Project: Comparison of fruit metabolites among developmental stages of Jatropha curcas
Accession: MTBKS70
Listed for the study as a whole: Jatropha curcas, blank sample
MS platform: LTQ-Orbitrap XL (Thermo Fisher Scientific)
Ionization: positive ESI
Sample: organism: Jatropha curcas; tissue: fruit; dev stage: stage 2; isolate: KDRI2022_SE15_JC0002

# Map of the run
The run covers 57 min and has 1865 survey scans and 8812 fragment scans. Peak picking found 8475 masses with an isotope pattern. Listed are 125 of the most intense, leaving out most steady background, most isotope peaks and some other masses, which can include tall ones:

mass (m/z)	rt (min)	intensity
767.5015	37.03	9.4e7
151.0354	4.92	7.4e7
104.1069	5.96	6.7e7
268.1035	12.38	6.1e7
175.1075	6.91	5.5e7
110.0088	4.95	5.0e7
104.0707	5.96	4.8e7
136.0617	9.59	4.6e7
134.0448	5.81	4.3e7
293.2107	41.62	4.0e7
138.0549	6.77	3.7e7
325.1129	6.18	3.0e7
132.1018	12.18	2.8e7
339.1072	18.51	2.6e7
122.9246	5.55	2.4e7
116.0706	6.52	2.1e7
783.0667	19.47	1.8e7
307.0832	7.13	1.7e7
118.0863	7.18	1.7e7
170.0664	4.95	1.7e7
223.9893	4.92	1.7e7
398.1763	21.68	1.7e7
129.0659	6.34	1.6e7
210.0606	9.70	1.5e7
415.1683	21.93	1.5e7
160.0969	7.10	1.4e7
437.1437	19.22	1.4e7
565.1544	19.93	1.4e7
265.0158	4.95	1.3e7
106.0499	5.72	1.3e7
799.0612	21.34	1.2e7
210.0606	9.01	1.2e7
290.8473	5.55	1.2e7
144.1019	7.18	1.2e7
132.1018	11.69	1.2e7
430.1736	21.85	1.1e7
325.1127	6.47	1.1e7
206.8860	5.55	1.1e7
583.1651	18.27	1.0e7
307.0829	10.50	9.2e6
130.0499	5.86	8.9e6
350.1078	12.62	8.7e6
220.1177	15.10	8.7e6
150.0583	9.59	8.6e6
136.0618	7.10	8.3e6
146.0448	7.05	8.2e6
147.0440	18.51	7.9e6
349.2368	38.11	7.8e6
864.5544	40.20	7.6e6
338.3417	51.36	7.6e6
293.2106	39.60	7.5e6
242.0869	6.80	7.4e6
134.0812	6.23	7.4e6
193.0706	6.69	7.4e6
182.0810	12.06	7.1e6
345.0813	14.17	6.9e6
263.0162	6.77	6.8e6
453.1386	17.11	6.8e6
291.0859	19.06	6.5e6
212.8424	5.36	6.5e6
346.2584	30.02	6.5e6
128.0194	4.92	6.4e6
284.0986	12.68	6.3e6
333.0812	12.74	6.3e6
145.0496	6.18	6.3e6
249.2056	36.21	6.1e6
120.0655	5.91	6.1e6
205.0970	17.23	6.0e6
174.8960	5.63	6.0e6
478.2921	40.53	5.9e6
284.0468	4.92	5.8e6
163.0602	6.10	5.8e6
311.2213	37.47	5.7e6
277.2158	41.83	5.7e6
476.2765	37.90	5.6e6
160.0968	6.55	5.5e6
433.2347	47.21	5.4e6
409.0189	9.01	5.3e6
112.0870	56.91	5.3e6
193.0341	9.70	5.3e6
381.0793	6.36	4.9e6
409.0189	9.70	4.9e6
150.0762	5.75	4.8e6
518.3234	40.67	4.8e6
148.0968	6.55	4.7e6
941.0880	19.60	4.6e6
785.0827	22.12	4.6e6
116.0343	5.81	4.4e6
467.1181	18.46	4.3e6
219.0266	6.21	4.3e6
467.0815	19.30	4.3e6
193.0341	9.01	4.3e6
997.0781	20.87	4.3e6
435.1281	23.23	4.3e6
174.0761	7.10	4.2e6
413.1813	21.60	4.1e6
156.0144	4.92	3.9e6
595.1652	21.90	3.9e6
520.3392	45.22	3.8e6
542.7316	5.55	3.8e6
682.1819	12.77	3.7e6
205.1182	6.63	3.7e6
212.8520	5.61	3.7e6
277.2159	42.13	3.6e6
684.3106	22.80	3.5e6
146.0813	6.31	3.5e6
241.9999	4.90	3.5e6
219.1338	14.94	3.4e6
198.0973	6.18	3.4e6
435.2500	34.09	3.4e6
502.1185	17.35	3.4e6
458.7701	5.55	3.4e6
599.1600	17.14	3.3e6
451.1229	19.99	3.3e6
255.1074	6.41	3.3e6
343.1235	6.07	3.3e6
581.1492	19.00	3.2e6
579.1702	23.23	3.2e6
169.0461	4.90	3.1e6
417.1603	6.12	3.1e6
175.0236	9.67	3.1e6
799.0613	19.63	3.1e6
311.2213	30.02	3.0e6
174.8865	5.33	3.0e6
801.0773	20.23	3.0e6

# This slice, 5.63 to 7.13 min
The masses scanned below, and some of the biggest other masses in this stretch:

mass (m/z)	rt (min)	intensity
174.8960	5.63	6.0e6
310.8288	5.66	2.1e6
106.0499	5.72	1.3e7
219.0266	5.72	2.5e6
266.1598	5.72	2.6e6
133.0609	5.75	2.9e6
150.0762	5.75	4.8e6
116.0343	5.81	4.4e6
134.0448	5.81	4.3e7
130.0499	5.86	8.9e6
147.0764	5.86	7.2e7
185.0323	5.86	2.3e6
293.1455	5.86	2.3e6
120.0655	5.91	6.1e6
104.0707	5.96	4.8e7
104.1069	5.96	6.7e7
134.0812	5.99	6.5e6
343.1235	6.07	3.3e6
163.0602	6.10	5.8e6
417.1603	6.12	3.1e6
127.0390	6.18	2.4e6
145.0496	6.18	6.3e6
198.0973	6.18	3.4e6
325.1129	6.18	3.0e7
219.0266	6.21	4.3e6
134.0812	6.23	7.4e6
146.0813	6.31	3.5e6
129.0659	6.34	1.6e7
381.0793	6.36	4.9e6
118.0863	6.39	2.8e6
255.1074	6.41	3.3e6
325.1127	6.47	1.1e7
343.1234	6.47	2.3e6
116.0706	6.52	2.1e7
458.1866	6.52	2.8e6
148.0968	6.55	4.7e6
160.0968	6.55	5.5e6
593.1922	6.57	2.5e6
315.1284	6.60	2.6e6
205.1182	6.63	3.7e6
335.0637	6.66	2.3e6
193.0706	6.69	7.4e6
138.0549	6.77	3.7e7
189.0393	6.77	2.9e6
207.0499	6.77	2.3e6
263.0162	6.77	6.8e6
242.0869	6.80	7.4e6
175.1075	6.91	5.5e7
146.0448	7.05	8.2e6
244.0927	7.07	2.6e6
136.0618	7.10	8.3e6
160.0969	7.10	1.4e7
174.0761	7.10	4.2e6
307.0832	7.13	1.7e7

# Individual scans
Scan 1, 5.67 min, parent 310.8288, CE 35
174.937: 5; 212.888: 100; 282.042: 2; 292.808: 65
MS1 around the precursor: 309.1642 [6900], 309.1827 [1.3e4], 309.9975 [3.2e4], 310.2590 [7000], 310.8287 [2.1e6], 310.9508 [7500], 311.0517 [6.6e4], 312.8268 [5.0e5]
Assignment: Likely inorganic or metal-containing ion. (p = 0.65)

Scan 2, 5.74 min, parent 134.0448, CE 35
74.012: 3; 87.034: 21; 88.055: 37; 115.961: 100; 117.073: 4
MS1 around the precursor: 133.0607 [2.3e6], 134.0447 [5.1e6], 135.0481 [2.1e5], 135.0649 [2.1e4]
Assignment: Best ion formula, uncertain: C4H8NO4+. A better scan would help confirm this. Some main peaks are unassigned, so the spectrum may be mixed.

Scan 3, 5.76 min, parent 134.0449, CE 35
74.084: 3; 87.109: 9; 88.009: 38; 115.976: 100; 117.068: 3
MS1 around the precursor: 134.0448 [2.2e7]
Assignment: Best ion formula, uncertain: C4H8NO4+. A better scan would help confirm this. Some main peaks are unassigned, so the spectrum may be mixed.

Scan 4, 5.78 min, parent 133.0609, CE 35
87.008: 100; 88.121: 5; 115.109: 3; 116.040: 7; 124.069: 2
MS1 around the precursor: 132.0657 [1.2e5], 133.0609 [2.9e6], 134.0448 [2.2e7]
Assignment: Composition C4H9N2O3+; not identified further. (p = 0.97).
Peak formulas, by exact mass: 87.008 C3H3O3+ loss of CH6N2

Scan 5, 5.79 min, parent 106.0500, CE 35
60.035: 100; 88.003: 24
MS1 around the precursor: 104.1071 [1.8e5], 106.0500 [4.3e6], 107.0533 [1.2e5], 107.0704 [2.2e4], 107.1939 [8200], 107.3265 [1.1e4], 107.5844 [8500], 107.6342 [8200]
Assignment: Best ion formula, uncertain: C3H8NO3+. A better scan would help confirm this. Some main peaks are unassigned, so the spectrum may be mixed.

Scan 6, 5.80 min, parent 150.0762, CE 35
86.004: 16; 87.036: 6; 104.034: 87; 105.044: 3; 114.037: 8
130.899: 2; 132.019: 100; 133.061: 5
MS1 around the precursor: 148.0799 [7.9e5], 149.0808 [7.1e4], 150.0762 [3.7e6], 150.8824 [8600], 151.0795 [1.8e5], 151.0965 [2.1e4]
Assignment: Best ion formula, uncertain: C5H12NO4+. Some main peaks are unassigned, so the spectrum may be mixed.

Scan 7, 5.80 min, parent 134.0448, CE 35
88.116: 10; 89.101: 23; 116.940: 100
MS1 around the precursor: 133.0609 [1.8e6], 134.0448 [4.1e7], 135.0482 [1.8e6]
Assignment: Best ion formula, uncertain: C4H8NO4+. A better scan would help confirm this. Some main peaks are unassigned, so the spectrum may be mixed.

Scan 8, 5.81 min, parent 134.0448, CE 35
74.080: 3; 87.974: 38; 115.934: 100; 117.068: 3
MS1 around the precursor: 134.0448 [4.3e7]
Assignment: Best ion formula, uncertain: C4H8NO4+. A better scan would help confirm this. Some main peaks are unassigned, so the spectrum may be mixed.

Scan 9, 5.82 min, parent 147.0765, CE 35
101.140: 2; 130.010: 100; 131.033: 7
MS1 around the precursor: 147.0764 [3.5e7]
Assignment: Best ion formula, uncertain: C5H11N2O3+. Another ion of the same compound would help confirm this. Some main peaks are unassigned, so the spectrum may be mixed.

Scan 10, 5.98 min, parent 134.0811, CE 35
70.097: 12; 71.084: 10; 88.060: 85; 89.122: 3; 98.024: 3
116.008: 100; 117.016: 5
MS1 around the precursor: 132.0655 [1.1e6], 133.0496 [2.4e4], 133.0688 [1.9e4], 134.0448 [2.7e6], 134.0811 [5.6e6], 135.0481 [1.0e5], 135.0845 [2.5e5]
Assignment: Best ion formula, uncertain: C5H12NO3+. A better scan would help confirm this. Some main peaks are unassigned, so the spectrum may be mixed.

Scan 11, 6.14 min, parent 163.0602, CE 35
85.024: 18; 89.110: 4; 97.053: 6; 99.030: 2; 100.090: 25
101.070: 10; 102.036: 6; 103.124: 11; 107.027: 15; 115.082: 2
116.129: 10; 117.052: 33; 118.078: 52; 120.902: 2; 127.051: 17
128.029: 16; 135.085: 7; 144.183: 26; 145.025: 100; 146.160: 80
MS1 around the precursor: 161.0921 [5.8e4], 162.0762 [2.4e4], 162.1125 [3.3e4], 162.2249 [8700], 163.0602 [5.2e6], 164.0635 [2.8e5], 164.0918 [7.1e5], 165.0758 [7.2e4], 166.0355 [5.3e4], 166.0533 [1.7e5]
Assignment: Best ion formula, uncertain: C6H11O5+. This spectrum alone may not be enough to confirm it. Some main peaks are unassigned, so the spectrum may be mixed.

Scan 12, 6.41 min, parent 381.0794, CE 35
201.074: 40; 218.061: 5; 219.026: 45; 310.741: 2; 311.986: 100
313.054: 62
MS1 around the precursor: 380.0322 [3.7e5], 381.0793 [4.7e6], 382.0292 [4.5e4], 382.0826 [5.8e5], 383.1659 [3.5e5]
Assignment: Likely inorganic or metal-containing ion. A better scan would help confirm this. (p = 0.78)

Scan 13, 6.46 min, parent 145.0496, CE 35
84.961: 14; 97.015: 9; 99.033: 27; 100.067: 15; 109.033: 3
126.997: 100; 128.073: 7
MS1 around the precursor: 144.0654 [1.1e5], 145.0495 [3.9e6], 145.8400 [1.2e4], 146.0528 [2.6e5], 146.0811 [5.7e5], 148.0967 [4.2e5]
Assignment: Best ion formula, uncertain: C6H9O4+. A better scan would help confirm this. Some main peaks are unassigned, so the spectrum may be mixed.

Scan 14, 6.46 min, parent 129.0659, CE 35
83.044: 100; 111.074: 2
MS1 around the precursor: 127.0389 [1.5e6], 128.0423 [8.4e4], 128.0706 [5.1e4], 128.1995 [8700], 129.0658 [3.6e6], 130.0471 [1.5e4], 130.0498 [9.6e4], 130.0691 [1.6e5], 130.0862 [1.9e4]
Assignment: Best ion formula, uncertain: C5H9N2O2+. A better scan would help confirm this. Some main peaks are unassigned, so the spectrum may be mixed.

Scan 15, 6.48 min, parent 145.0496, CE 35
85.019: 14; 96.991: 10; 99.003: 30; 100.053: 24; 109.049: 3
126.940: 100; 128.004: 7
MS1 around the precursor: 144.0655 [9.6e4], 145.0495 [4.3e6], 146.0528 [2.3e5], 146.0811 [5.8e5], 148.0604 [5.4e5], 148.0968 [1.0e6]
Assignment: Best ion formula, uncertain: C6H9O4+. A better scan would help confirm this. Some main peaks are unassigned, so the spectrum may be mixed.

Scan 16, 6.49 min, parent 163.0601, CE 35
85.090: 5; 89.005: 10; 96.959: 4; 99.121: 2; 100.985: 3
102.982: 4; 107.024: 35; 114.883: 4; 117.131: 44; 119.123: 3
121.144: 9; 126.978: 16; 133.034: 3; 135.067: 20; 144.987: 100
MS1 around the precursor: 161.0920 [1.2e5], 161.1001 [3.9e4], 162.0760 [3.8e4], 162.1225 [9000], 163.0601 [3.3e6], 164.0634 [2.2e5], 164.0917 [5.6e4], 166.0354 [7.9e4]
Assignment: Best ion formula, uncertain: C6H11O5+. Another ion of the same compound would help confirm this. Some main peaks are unassigned, so the spectrum may be mixed.

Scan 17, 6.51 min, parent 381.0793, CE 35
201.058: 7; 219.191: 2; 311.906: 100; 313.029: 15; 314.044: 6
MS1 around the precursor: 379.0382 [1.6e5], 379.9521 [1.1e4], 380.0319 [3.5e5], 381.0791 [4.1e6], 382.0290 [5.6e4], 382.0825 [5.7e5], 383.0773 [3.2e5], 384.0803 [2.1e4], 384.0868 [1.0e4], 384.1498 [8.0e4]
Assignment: Likely inorganic or metal-containing ion. A better scan would help confirm this. (p = 0.78)

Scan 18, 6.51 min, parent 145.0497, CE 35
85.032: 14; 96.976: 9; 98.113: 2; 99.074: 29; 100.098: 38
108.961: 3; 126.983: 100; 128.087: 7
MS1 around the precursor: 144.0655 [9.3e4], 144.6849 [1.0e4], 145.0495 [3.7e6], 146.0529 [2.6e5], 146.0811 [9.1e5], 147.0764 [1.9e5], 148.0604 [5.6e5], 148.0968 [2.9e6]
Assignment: Best ion formula, uncertain: C6H9O4+. A better scan would help confirm this. Some main peaks are unassigned, so the spectrum may be mixed.

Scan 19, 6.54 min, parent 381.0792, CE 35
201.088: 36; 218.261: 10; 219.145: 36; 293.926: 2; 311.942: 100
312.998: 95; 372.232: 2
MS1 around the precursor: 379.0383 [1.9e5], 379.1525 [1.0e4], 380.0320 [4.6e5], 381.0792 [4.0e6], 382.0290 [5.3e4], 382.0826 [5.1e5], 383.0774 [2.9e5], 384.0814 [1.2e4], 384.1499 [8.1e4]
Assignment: Likely inorganic or metal-containing ion. A better scan would help confirm this. (p = 0.78)

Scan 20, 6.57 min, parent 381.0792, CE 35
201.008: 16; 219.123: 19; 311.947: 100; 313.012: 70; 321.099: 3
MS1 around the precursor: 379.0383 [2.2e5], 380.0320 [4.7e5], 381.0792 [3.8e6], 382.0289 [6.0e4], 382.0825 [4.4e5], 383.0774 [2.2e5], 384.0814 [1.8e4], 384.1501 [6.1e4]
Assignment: Likely inorganic or metal-containing ion. A better scan would help confirm this. (p = 0.78)

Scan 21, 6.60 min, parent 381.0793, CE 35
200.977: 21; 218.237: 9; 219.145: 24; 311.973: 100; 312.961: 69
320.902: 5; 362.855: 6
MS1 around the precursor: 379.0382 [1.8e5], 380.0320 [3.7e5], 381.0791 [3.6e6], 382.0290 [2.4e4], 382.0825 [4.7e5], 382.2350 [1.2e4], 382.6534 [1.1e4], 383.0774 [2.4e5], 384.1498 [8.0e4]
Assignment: Likely inorganic or metal-containing ion. (p = 0.80)

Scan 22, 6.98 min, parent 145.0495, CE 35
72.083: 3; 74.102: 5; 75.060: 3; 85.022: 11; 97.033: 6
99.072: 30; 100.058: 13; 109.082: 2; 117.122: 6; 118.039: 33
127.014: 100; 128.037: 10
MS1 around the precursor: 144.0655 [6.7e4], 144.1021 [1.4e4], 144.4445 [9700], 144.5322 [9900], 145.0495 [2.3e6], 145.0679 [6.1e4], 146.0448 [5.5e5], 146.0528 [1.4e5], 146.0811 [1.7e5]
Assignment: Best ion formula, uncertain: C6H9O4+. A better scan would help confirm this. Some main peaks are unassigned, so the spectrum may be mixed.

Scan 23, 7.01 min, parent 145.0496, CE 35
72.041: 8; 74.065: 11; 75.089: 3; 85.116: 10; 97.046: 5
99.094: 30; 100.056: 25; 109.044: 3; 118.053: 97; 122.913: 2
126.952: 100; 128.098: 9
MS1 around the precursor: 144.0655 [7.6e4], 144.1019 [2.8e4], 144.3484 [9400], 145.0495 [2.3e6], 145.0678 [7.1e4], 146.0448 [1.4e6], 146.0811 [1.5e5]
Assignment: Best ion formula, uncertain: C6H9O4+. A better scan would help confirm this. Some main peaks are unassigned, so the spectrum may be mixed.

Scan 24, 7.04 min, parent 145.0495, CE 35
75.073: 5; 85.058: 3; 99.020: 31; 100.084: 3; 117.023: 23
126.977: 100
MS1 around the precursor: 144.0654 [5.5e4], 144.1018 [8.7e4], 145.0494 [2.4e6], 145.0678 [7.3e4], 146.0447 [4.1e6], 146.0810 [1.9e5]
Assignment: Best ion formula, uncertain: C6H9O4+. A better scan would help confirm this. Some main peaks are unassigned, so the spectrum may be mixed.

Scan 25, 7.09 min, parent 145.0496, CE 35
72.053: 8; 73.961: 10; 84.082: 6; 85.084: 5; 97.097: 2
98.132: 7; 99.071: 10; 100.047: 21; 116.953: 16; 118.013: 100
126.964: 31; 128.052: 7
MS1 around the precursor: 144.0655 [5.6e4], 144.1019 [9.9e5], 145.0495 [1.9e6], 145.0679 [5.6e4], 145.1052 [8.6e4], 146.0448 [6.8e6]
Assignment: Best ion formula, uncertain: C6H9O4+. A better scan would help confirm this. Some main peaks are unassigned, so the spectrum may be mixed.

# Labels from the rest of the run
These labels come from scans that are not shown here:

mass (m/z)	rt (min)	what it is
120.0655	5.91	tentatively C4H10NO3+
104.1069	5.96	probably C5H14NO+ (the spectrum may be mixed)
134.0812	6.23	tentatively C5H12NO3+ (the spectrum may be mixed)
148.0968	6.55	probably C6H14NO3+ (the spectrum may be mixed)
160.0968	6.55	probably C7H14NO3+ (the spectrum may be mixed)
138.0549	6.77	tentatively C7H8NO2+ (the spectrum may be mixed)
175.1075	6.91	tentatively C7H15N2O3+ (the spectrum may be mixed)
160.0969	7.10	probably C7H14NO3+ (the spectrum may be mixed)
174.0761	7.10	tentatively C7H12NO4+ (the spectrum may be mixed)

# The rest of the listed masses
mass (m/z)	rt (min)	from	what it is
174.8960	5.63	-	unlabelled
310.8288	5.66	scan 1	probably an inorganic or metal-containing ion
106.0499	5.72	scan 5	tentatively C3H8NO3+ (the spectrum may be mixed)
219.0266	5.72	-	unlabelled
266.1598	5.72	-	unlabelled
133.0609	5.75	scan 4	C4H9N2O3+
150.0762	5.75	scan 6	tentatively C5H12NO4+ (the spectrum may be mixed)
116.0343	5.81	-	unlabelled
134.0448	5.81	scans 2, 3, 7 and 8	tentatively C4H8NO4+ (the spectrum may be mixed)
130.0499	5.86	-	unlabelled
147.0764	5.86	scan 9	tentatively C5H11N2O3+ (the spectrum may be mixed), which with 185.0323 and 293.1455 fits [M+H]+ of C5H10N2O3
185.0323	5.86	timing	probably [M+K]+ of the molecule that gives 147.0764 (tentatively C5H10N2O3)
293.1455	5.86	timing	probably [2M+H]+ of the molecule that gives 147.0764 (tentatively C5H10N2O3)
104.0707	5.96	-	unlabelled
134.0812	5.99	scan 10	tentatively C5H12NO3+ (the spectrum may be mixed)
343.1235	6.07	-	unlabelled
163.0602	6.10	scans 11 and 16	tentatively C6H11O5+ (the spectrum may be mixed)
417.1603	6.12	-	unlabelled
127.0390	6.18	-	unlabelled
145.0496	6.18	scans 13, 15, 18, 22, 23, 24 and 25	tentatively C6H9O4+ (the spectrum may be mixed)
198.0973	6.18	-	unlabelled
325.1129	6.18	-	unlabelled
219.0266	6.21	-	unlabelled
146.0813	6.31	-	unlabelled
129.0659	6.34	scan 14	tentatively C5H9N2O2+ (the spectrum may be mixed)
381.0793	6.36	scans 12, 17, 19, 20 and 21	probably an inorganic or metal-containing ion
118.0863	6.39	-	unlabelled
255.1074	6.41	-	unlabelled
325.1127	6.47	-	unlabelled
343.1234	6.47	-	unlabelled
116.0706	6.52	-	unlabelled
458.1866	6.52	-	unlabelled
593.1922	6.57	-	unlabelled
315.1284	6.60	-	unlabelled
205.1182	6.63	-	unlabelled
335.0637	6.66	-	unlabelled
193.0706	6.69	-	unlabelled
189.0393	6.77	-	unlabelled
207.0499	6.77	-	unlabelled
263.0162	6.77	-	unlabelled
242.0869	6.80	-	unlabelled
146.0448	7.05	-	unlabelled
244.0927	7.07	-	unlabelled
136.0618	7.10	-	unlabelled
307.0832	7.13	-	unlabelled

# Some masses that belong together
- At 5.86 min, 3 masses probably come from one molecule, C5H10N2O3: 147.0764 [M+H]+, 185.0323 [M+K]+ and 293.1455 [2M+H]+.